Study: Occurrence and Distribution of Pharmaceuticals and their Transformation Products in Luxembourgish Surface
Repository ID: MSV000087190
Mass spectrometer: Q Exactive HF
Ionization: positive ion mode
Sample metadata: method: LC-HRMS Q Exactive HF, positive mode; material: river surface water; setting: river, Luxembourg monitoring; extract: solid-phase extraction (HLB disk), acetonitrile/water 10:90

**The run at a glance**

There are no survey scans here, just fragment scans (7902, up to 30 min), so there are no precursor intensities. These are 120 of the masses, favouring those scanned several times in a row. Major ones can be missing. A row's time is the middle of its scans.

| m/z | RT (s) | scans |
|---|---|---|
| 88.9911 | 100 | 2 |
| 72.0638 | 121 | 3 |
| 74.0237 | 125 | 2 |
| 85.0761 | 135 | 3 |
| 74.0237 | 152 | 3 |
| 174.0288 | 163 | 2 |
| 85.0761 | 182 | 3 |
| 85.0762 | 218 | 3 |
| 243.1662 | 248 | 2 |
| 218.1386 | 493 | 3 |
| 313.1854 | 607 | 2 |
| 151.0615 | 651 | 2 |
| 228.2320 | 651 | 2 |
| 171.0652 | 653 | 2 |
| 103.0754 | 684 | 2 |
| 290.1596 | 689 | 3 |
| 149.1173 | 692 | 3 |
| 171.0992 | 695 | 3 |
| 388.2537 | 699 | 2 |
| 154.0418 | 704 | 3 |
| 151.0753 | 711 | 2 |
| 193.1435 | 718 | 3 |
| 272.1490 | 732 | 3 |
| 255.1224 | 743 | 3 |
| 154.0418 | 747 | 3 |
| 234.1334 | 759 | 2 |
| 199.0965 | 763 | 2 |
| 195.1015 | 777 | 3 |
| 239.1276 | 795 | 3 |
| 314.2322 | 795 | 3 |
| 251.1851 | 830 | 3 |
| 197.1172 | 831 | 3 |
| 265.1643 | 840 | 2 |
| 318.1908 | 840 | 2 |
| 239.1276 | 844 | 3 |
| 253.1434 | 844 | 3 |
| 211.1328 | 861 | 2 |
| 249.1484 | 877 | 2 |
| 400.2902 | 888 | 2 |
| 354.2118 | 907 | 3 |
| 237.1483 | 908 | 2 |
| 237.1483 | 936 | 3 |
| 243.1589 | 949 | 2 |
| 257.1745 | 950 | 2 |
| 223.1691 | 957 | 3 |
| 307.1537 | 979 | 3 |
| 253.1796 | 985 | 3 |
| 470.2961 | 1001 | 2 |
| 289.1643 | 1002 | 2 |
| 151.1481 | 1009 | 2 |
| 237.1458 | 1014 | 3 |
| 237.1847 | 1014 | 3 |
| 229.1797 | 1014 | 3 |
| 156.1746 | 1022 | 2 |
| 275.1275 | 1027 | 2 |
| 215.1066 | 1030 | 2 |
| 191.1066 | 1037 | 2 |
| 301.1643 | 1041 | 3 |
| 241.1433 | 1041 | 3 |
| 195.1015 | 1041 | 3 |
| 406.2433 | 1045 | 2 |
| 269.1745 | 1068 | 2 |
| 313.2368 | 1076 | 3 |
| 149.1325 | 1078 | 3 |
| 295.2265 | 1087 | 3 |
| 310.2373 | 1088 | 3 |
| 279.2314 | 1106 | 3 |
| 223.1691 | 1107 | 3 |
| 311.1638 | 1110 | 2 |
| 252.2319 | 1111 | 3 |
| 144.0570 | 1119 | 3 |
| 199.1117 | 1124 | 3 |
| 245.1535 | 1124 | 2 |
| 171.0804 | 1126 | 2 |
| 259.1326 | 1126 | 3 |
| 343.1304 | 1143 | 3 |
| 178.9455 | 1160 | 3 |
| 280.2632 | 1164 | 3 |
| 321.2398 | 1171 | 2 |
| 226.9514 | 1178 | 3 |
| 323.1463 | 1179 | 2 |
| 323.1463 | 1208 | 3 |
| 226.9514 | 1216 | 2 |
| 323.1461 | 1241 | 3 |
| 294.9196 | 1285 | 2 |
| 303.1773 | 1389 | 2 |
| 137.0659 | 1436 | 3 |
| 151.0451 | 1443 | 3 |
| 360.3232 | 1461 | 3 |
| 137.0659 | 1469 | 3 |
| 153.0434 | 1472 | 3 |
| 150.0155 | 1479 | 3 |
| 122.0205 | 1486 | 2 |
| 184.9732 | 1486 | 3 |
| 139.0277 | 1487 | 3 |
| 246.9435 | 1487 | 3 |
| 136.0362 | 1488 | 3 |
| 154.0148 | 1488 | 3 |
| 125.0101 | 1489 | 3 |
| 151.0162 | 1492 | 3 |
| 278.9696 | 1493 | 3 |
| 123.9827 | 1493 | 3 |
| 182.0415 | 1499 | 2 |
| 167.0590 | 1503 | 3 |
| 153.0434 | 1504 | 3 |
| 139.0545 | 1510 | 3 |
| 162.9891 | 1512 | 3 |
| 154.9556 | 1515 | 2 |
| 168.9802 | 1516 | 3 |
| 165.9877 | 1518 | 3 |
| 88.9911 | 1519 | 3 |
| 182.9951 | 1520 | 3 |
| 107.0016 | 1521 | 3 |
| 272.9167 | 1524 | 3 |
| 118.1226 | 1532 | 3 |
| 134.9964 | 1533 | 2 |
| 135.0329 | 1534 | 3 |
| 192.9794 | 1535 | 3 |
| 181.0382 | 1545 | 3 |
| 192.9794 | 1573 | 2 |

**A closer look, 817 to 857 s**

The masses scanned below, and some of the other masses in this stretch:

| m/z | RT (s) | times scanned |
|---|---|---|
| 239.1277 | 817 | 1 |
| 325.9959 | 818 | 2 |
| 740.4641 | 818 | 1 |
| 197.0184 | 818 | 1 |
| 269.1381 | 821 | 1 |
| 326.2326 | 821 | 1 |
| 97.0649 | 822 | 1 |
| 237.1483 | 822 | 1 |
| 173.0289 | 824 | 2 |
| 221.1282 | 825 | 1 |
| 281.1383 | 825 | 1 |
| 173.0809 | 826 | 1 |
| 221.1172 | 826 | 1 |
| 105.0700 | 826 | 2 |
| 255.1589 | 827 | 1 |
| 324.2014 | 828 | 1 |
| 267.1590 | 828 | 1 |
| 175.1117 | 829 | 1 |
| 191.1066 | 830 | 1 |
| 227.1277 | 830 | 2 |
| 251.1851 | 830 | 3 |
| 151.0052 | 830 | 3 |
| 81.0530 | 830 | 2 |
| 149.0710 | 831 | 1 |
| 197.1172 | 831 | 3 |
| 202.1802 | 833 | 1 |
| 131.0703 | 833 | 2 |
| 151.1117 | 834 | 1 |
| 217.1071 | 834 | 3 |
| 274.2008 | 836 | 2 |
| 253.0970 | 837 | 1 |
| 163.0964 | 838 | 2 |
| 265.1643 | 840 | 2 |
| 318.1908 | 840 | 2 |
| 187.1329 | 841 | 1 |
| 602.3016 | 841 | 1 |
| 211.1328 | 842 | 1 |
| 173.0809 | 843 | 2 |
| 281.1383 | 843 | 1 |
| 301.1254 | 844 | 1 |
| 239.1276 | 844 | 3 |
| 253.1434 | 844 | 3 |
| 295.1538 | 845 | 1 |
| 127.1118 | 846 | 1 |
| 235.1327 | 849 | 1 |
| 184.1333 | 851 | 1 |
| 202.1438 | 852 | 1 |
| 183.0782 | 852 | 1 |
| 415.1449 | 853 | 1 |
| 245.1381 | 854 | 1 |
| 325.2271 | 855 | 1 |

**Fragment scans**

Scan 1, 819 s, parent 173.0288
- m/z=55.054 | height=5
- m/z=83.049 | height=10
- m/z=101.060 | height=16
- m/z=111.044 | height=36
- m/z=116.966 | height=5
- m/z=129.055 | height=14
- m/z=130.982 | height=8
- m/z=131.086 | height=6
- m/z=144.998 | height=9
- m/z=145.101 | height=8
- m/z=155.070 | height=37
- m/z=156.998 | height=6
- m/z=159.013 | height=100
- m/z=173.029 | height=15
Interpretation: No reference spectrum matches. No formula scored well. By mass alone: 101.060 C5H9O2+, 55.054 C4H7+.

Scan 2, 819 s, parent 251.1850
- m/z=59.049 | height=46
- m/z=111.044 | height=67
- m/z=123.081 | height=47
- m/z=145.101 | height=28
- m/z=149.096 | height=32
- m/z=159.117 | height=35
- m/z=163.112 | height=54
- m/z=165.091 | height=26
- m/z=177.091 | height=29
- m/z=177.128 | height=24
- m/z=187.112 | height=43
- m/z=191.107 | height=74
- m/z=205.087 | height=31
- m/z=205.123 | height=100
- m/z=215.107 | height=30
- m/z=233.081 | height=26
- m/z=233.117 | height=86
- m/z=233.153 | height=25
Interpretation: Tentative composition C12H27O5+. This scan alone may not settle the call.

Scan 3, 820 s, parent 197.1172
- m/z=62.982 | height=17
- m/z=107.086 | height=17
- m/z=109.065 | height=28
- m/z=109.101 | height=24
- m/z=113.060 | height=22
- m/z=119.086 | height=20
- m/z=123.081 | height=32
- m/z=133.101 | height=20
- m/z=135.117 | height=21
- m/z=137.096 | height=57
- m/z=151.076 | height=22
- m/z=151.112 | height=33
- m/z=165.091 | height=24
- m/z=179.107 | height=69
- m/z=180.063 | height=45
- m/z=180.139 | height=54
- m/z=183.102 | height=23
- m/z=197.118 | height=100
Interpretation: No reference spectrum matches. No formula scored well. Precursor loses H2O to 179.107, CH4O to 165.091, CH2O2 to 151.112, C2H4O2 to 137.096. By mass alone: 151.112 C10H15O+, 137.096 C9H13O+, 135.117 C10H15+, 133.101 C10H13+, 123.081 C8H11O+, 119.086 C9H11+, 113.060 C6H9O2+, 109.101 C8H13+, 109.065 C7H9O+, 107.086 C8H11+.

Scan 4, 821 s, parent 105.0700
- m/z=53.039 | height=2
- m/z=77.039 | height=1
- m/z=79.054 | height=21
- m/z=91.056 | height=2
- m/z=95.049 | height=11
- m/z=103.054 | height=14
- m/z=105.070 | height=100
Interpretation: The ion is C8H9+.

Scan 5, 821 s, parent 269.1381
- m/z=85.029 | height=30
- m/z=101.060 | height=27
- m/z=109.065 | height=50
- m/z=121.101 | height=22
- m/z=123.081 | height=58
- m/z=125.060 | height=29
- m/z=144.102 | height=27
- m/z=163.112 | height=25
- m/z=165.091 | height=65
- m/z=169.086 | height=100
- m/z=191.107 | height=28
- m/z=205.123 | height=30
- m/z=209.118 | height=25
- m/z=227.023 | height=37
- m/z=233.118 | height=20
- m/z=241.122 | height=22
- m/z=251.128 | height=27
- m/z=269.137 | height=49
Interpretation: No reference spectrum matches. No formula scored well. Precursor loses H2O to 251.128, C2H4O2 to 209.118, CH2O2 + H2O to 205.123, C6H10O4 to 123.081. By mass alone: 163.112 C11H15O+, 144.102 C7H14NO2+, 125.060 C7H9O2+, 123.081 C8H11O+, 121.101 C9H13+, 109.065 C7H9O+, 101.060 C5H9O2+, 85.029 C4H5O2+.

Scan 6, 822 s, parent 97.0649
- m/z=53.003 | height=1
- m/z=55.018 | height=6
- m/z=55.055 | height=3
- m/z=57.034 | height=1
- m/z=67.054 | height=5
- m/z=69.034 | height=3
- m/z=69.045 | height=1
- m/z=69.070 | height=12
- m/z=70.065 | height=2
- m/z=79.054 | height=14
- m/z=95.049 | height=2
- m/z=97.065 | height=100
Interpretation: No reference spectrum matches. No formula scored well. Precursor loses H2O to 79.054, CO to 69.070, CH2O to 67.054, C3H6 to 55.018. By mass alone: 95.049 C6H7O+, 79.054 C6H7+, 69.070 C5H9+, 69.045 C3H5N2+, 69.034 C4H5O+, 67.054 C5H7+, 57.034 C3H5O+, 55.055 C4H7+, 55.018 C3H3O+.

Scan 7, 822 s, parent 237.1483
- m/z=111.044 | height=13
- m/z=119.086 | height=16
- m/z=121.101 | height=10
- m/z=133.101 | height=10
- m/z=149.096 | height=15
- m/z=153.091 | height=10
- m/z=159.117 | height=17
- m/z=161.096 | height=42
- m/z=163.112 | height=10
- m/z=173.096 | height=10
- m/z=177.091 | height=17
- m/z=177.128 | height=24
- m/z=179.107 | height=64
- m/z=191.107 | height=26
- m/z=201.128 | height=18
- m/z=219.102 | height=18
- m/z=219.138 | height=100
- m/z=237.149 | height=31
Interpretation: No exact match. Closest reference: Zerumbone epoxide, CC1=CCCC2(C)OC2CC(C)(C)C=CC1=O ([M+H]+ 235.1693), shifted by +1.9793 (+O -CH2). (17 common, 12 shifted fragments) That gives C14H20O3 ([M+H]+). The scaffold is a hypothesis.
Peak formulas, by exact mass:
  111.044 = C6H7O2+
  119.086 = C9H11+
  121.101 = C9H13+
  133.101 = C10H13+
  149.096 = C10H13O+ loss of C4H8O2
  153.091 = C9H13O2+ loss of C5H8O
  159.117 = C12H15+ loss of C2H6O3
  161.096 = C11H13O+ loss of C3H8O2
  163.112 = C11H15O+ loss of C3H6O2
  173.096 = C12H13O+
  177.091 = C11H13O2+ loss of C3H8O
  177.128 = C12H17O+ loss of C2H4O2
  179.107 = C11H15O2+ loss of C3H6O
  191.107 = C12H15O2+ loss of C2H6O
  201.128 = C14H17O+ loss of 2 H2O
  219.138 = C14H19O2+ loss of H2O
  237.149 = C14H21O3+ (precursor)

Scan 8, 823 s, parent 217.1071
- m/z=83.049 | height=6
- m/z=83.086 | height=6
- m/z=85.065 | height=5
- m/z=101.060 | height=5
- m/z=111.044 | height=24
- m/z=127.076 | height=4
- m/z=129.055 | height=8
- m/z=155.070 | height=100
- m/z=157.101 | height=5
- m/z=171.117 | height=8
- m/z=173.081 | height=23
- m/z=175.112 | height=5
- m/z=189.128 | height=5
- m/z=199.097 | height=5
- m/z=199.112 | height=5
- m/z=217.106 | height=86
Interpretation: C10H17O5+; most likely C10H16O5 as [M+H]+. No structure assigned. Confidence 0.76.
Peak formulas, by exact mass:
  83.049 = C5H7O+
  83.086 = C6H11+
  85.065 = C5H9O+
  101.060 = C5H9O2+
  111.044 = C6H7O2+
  127.076 = C7H11O2+ loss of C3H6O3
  129.055 = C6H9O3+ loss of C4H8O2
  155.070 = C8H11O3+ loss of C2H6O2
  173.081 = C8H13O4+ loss of C2H4O
  199.097 = C10H15O4+ loss of H2O
  217.106 = C10H17O5+ (precursor)

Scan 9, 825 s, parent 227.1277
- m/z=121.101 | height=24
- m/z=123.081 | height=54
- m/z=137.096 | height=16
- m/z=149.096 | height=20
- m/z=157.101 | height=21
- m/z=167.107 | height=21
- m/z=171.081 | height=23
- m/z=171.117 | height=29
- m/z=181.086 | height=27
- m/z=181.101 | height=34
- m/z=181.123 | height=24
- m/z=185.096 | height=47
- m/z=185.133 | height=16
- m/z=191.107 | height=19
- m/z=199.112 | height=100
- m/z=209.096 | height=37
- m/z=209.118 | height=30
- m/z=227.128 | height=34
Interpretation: C12H19O4+; most likely C12H18O4 as [M+H]+. No structure assigned. Confidence 0.82.
Peak formulas, by exact mass:
  121.101 = C9H13+
  123.081 = C8H11O+
  137.096 = C9H13O+ loss of C3H6O3
  149.096 = C10H13O+ loss of C2H6O3
  167.107 = C10H15O2+ loss of C2H4O2
  181.086 = C10H13O3+ loss of C2H6O
  181.123 = C11H17O2+ loss of CH2O2
  191.107 = C12H15O2+ loss of 2 H2O
  209.118 = C12H17O3+ loss of H2O
  227.128 = C12H19O4+ (precursor)

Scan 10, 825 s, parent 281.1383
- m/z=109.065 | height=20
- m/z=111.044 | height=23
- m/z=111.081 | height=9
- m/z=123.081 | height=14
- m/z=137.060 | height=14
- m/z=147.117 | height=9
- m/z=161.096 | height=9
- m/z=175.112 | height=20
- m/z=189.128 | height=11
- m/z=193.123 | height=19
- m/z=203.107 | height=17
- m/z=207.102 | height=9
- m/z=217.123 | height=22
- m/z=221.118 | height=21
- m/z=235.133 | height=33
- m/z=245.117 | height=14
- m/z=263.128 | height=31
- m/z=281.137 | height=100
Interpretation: C15H21O5+; most likely C15H20O5 as [M+H]+. No structure assigned. Confidence 0.84.
Peak formulas, by exact mass:
  109.065 = C7H9O+
  111.044 = C6H7O2+
  111.081 = C7H11O+
  123.081 = C8H11O+
  137.060 = C8H9O2+
  147.117 = C11H15+
  161.096 = C11H13O+
  175.112 = C12H15O+
  189.128 = C13H17O+ loss of C2H4O4
  193.123 = C12H17O2+ loss of C3H4O3
  203.107 = C13H15O2+ loss of C2H6O3
  207.102 = C12H15O3+ loss of C3H6O2
  217.123 = C14H17O2+ loss of CH2O2 + H2O
  221.118 = C13H17O3+ loss of C2H4O2
  235.133 = C14H19O3+ loss of CH2O2
  245.117 = C15H17O3+ loss of 2 H2O
  263.128 = C15H19O4+ loss of H2O
  281.137 = C15H21O5+ (precursor)

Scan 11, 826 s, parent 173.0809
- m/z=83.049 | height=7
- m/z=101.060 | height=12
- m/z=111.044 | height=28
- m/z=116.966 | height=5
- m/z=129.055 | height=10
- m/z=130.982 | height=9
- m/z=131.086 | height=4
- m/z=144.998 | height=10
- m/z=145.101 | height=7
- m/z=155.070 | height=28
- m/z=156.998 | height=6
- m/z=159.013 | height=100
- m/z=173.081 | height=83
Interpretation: Tentative composition C8H13O4+. May be an in-source fragment.

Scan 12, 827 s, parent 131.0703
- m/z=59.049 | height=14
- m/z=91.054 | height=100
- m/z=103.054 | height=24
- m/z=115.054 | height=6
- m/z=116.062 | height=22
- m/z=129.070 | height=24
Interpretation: Tentative composition C6H11O3+. May be an in-source fragment.

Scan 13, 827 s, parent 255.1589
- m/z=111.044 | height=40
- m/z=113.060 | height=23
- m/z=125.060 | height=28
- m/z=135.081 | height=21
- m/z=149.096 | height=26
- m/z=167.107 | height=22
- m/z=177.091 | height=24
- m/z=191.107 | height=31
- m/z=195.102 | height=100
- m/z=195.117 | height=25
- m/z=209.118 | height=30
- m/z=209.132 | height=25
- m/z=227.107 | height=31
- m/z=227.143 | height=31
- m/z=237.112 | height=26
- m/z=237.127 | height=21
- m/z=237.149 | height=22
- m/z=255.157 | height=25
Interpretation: Tentative composition C14H23O4+. Confidence 0.88.
Peak formulas, by exact mass:
  111.044 = C6H7O2+
  113.060 = C6H9O2+
  125.060 = C7H9O2+
  135.081 = C9H11O+
  149.096 = C10H13O+
  167.107 = C10H15O2+ loss of C4H8O2
  177.091 = C11H13O2+
  191.107 = C12H15O2+
  195.102 = C11H15O3+ loss of C3H8O
  209.118 = C12H17O3+ loss of C2H6O
  237.149 = C14H21O3+ loss of H2O
  255.157 = C14H23O4+ (precursor)

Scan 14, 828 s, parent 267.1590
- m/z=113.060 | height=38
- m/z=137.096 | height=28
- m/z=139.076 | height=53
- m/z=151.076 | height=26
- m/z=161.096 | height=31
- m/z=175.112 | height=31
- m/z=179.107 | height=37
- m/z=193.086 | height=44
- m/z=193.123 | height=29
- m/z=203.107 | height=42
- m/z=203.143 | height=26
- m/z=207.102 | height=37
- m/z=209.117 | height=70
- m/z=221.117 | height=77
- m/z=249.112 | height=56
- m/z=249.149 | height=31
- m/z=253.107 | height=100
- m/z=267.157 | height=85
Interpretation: C15H23O4+; most likely C15H22O4 as [M+H]+. No structure assigned. Confidence 0.84.
Peak formulas, by exact mass:
  113.060 = C6H9O2+
  137.096 = C9H13O+
  139.076 = C8H11O2+
  151.076 = C9H11O2+
  161.096 = C11H13O+
  175.112 = C12H15O+ loss of C3H8O3
  179.107 = C11H15O2+ loss of C4H8O2
  193.086 = C11H13O3+ loss of C4H10O
  193.123 = C12H17O2+ loss of C3H6O2
  203.107 = C13H15O2+
  203.143 = C14H19O+ loss of CH2O2 + H2O
  207.102 = C12H15O3+ loss of C3H8O
  209.117 = C12H17O3+ loss of C3H6O
  221.117 = C13H17O3+ loss of C2H6O
  249.149 = C15H21O3+ loss of H2O
  267.157 = C15H23O4+ (precursor)

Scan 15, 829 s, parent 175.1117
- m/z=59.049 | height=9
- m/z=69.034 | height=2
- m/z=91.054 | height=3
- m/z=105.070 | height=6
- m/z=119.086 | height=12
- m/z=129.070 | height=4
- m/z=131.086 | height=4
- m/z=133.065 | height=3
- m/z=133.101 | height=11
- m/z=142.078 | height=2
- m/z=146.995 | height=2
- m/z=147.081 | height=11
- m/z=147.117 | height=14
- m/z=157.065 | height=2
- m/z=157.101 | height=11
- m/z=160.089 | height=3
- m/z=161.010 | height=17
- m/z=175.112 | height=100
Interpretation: The ion is C12H15O+. Confidence 1.00.
Peak formulas, by exact mass:
  59.049 = C3H7O+
  69.034 = C4H5O+
  91.054 = C7H7+ loss of C5H8O
  105.070 = C8H9+ loss of C4H6O
  119.086 = C9H11+ loss of C3H4O
  129.070 = C10H9+ loss of C2H6O
  131.086 = C10H11+ loss of C2H4O
  133.065 = C9H9O+ loss of C3H6
  133.101 = C10H13+ loss of C2H2O
  142.078 = C11H10+•
  147.081 = C10H11O+ loss of C2H4
  147.117 = C11H15+ loss of CO
  157.101 = C12H13+ loss of H2O
  160.089 = C11H12O+•
  175.112 = C12H15O+ (precursor)

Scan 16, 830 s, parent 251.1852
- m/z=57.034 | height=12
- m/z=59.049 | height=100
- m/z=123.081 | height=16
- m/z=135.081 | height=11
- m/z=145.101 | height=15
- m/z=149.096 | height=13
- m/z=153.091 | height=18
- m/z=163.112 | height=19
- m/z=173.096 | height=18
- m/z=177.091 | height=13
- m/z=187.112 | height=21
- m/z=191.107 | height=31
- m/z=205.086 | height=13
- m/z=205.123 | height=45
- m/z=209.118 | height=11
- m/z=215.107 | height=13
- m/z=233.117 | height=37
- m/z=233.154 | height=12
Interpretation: Tentative composition C12H27O5+.

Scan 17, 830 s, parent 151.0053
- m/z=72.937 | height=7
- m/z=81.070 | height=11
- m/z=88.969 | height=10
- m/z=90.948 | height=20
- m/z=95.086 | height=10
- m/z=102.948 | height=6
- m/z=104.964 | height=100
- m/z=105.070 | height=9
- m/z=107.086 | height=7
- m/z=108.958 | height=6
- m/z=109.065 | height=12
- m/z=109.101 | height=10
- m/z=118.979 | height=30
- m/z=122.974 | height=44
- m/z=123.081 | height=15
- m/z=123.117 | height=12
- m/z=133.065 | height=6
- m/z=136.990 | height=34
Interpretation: Reads as inorganic or metal-containing ion. Confidence 0.80.

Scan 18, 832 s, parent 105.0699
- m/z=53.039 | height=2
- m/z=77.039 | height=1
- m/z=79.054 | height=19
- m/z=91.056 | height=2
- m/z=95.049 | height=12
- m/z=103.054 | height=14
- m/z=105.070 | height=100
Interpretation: The ion is C8H9+.

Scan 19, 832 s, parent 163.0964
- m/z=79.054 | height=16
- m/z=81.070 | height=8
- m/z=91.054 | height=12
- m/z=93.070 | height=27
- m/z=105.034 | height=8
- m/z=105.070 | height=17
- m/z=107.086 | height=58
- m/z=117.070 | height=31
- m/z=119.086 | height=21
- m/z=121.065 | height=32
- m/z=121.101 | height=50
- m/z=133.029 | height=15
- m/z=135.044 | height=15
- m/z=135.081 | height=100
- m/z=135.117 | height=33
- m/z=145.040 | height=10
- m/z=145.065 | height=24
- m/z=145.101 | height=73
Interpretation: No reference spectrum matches. No formula scored well.

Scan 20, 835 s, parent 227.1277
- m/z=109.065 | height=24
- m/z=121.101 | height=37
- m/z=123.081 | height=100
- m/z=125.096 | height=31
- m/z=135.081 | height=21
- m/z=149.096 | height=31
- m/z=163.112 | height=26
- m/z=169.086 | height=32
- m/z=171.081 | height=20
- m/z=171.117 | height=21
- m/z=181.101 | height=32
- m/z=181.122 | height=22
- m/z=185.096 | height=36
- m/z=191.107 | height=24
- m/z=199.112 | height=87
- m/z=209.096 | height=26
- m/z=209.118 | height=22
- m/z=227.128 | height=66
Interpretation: C12H19O4+; most likely C12H18O4 as [M+H]+. No structure assigned. Confidence 0.86.
Peak formulas, by exact mass:
  109.065 = C7H9O+
  121.101 = C9H13+
  123.081 = C8H11O+
  125.096 = C8H13O+
  135.081 = C9H11O+ loss of C3H8O3
  149.096 = C10H13O+ loss of C2H6O3
  163.112 = C11H15O+ loss of CH2O2 + H2O
  169.086 = C9H13O3+ loss of C3H6O
  181.122 = C11H17O2+ loss of CH2O2
  191.107 = C12H15O2+ loss of 2 H2O
  209.118 = C12H17O3+ loss of H2O
  227.128 = C12H19O4+ (precursor)

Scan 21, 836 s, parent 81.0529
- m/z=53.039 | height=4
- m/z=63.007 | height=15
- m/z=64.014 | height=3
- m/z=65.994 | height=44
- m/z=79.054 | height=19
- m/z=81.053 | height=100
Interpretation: Tentative composition C5H6N+. What was isolated is the M+1 isotope of that ion.

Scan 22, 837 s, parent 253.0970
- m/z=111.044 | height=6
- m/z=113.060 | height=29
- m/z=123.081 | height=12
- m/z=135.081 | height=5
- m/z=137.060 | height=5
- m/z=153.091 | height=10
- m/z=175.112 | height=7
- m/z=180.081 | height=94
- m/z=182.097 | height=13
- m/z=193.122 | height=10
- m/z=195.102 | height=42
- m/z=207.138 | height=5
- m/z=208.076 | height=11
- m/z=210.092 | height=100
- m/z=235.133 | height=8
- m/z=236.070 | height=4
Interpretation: C15H13N2O2+; most likely C15H12N2O2 as [M+H]+. No structure assigned. Confidence 0.92.
Peak formulas, by exact mass:
  111.044 = C6H7O2+
  137.060 = C8H9O2+
  180.081 = C13H10N+ loss of C2H3NO2
  182.097 = C13H12N+ loss of C2HNO2
  208.076 = C14H10NO+ loss of CH3NO
  210.092 = C14H12NO+ loss of HNCO
  236.070 = C15H10NO2+ loss of NH3
Structure candidates for C15H12N2O2 [M+H]+, most likely first:
  Oxcarbazepine, NC(=O)N1c2ccccc2CC(=O)c2ccccc21 0.21
  Carbamazepine-10,11-epoxide, NC(=O)N1c2ccccc2C2OC2c2ccccc21 0.07
  NC(=O)N1C2=CC3OC3C=C2C=Cc2ccccc21 0.05
  none of these 0.67

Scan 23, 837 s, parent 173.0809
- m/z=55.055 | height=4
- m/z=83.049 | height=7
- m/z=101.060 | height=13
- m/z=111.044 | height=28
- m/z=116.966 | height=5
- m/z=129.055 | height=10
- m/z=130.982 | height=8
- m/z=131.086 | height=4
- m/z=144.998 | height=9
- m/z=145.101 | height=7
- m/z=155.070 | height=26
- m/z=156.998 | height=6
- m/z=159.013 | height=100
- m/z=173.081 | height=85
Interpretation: The ion is C8H13O4+. May be an in-source fragment.

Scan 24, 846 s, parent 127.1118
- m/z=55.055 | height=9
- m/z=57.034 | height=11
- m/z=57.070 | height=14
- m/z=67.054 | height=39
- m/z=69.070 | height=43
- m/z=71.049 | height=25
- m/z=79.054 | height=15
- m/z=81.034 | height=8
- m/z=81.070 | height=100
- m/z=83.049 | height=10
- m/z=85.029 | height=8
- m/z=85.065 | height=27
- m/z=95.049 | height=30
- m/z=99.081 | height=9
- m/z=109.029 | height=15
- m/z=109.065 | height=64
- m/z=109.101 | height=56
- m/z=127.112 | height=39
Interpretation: C8H15O+; most likely C8H14O as [M+H]+. No structure assigned. Confidence 0.94.
Peak formulas, by exact mass:
  55.055 = C4H7+ loss of C4H8O
  57.034 = C3H5O+ loss of C5H10
  57.070 = C4H9+ loss of C4H6O
  67.054 = C5H7+ loss of C3H8O
  69.070 = C5H9+ loss of C3H6O
  71.049 = C4H7O+ loss of C4H8
  79.054 = C6H7+
  81.070 = C6H9+ loss of C2H6O
  83.049 = C5H7O+ loss of C3H8
  85.065 = C5H9O+ loss of C3H6
  99.081 = C6H11O+ loss of C2H4
  109.101 = C8H13+ loss of H2O
  127.112 = C8H15O+ (precursor)

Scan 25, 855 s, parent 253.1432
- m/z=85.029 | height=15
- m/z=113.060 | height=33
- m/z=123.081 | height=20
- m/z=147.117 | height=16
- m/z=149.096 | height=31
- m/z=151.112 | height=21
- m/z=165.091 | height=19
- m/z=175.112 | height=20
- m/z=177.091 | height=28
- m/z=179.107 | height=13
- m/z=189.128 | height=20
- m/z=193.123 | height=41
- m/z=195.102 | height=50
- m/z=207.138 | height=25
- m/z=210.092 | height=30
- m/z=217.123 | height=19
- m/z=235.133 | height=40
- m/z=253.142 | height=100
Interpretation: The ion is C14H21O4+. Confidence 1.00.
Peak formulas, by exact mass:
  85.029 = C4H5O2+
  113.060 = C6H9O2+
  123.081 = C8H11O+
  147.117 = C11H15+
  149.096 = C10H13O+
  151.112 = C10H15O+
  165.091 = C10H13O2+ loss of C4H8O2
  175.112 = C12H15O+ loss of C2H6O3
  177.091 = C11H13O2+ loss of C3H8O2
  179.107 = C11H15O2+ loss of C3H6O2
  189.128 = C13H17O+ loss of CH2O2 + H2O
  193.123 = C12H17O2+ loss of C2H4O2
  195.102 = C11H15O3+ loss of C3H6O
  207.138 = C13H19O2+ loss of CH2O2
  217.123 = C14H17O2+ loss of 2 H2O
  235.133 = C14H19O3+ loss of H2O
  253.142 = C14H21O4+ (precursor)

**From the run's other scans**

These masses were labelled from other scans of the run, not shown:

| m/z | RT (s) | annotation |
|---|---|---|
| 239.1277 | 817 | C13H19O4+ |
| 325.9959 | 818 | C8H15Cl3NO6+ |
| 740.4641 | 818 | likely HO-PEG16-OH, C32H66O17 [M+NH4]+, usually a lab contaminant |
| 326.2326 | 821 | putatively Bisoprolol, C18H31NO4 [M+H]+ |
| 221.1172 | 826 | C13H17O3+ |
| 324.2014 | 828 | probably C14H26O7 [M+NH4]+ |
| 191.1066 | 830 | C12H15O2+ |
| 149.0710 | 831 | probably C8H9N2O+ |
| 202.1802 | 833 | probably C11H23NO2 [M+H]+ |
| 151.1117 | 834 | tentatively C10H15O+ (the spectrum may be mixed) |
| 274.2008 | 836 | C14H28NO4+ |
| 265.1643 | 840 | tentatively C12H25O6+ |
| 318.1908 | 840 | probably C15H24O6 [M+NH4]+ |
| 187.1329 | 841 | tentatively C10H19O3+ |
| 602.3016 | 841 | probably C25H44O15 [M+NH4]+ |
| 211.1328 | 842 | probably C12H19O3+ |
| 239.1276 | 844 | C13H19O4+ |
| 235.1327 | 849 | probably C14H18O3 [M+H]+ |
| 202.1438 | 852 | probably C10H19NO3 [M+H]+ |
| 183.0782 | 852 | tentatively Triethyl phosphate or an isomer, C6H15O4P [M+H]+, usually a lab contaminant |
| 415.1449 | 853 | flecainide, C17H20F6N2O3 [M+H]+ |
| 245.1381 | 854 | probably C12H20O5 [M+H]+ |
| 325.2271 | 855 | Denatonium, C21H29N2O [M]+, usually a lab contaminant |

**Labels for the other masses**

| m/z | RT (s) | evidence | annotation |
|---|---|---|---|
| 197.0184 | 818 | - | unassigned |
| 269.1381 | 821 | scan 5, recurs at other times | unassigned (perhaps background, or a peak's tail) |
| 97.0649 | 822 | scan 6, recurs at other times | unassigned (perhaps background, or a peak's tail) |
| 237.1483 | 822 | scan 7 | probably C14H20O3 [M+H]+ |
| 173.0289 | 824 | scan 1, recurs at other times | unassigned (perhaps background, or a peak's tail) |
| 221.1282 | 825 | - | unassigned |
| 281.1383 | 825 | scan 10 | probably C15H20O5 [M+H]+ |
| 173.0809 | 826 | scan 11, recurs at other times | tentatively C8H13O4+ (perhaps background, or a peak's tail) |
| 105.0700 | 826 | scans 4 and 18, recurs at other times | probably C8H9+ (perhaps background, or a peak's tail) |
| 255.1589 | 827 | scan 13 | tentatively C14H23O4+ |
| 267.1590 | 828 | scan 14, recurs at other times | probably C15H22O4 [M+H]+ (perhaps background, or a peak's tail) |
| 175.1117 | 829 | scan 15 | C12H15O+ |
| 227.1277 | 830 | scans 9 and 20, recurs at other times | probably C12H18O4 [M+H]+ (perhaps background, or a peak's tail) |
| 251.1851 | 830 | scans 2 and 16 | tentatively C12H27O5+ |
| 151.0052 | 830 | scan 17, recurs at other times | probably an inorganic or metal-containing ion (perhaps background, or a peak's tail) |
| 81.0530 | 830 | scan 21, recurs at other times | perhaps an isotope peak of C5H6N+ (perhaps background, or a peak's tail) |
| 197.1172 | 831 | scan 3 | unassigned |
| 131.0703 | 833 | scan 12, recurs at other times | tentatively C6H11O3+ (perhaps background, or a peak's tail) |
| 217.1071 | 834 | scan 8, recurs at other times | probably C10H16O5 [M+H]+ (perhaps background, or a peak's tail) |
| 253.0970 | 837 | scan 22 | probably C15H12N2O2 [M+H]+ |
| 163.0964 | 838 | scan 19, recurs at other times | unassigned (perhaps background, or a peak's tail) |
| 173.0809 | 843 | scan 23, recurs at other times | probably C8H13O4+ (perhaps background, or a peak's tail) |
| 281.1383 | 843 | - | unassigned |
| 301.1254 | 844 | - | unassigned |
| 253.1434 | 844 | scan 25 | C14H21O4+ |
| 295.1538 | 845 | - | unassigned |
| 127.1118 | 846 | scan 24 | probably C8H14O [M+H]+ |
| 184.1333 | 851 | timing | probably [M+H-H2O]+ of the molecule that gives 202.1438 (C10H19NO3) |

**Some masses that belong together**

- At 852 s, 2 masses probably come from one molecule, C10H19NO3: 202.1438 [M+H]+ and 184.1333 [M+H-H2O]+.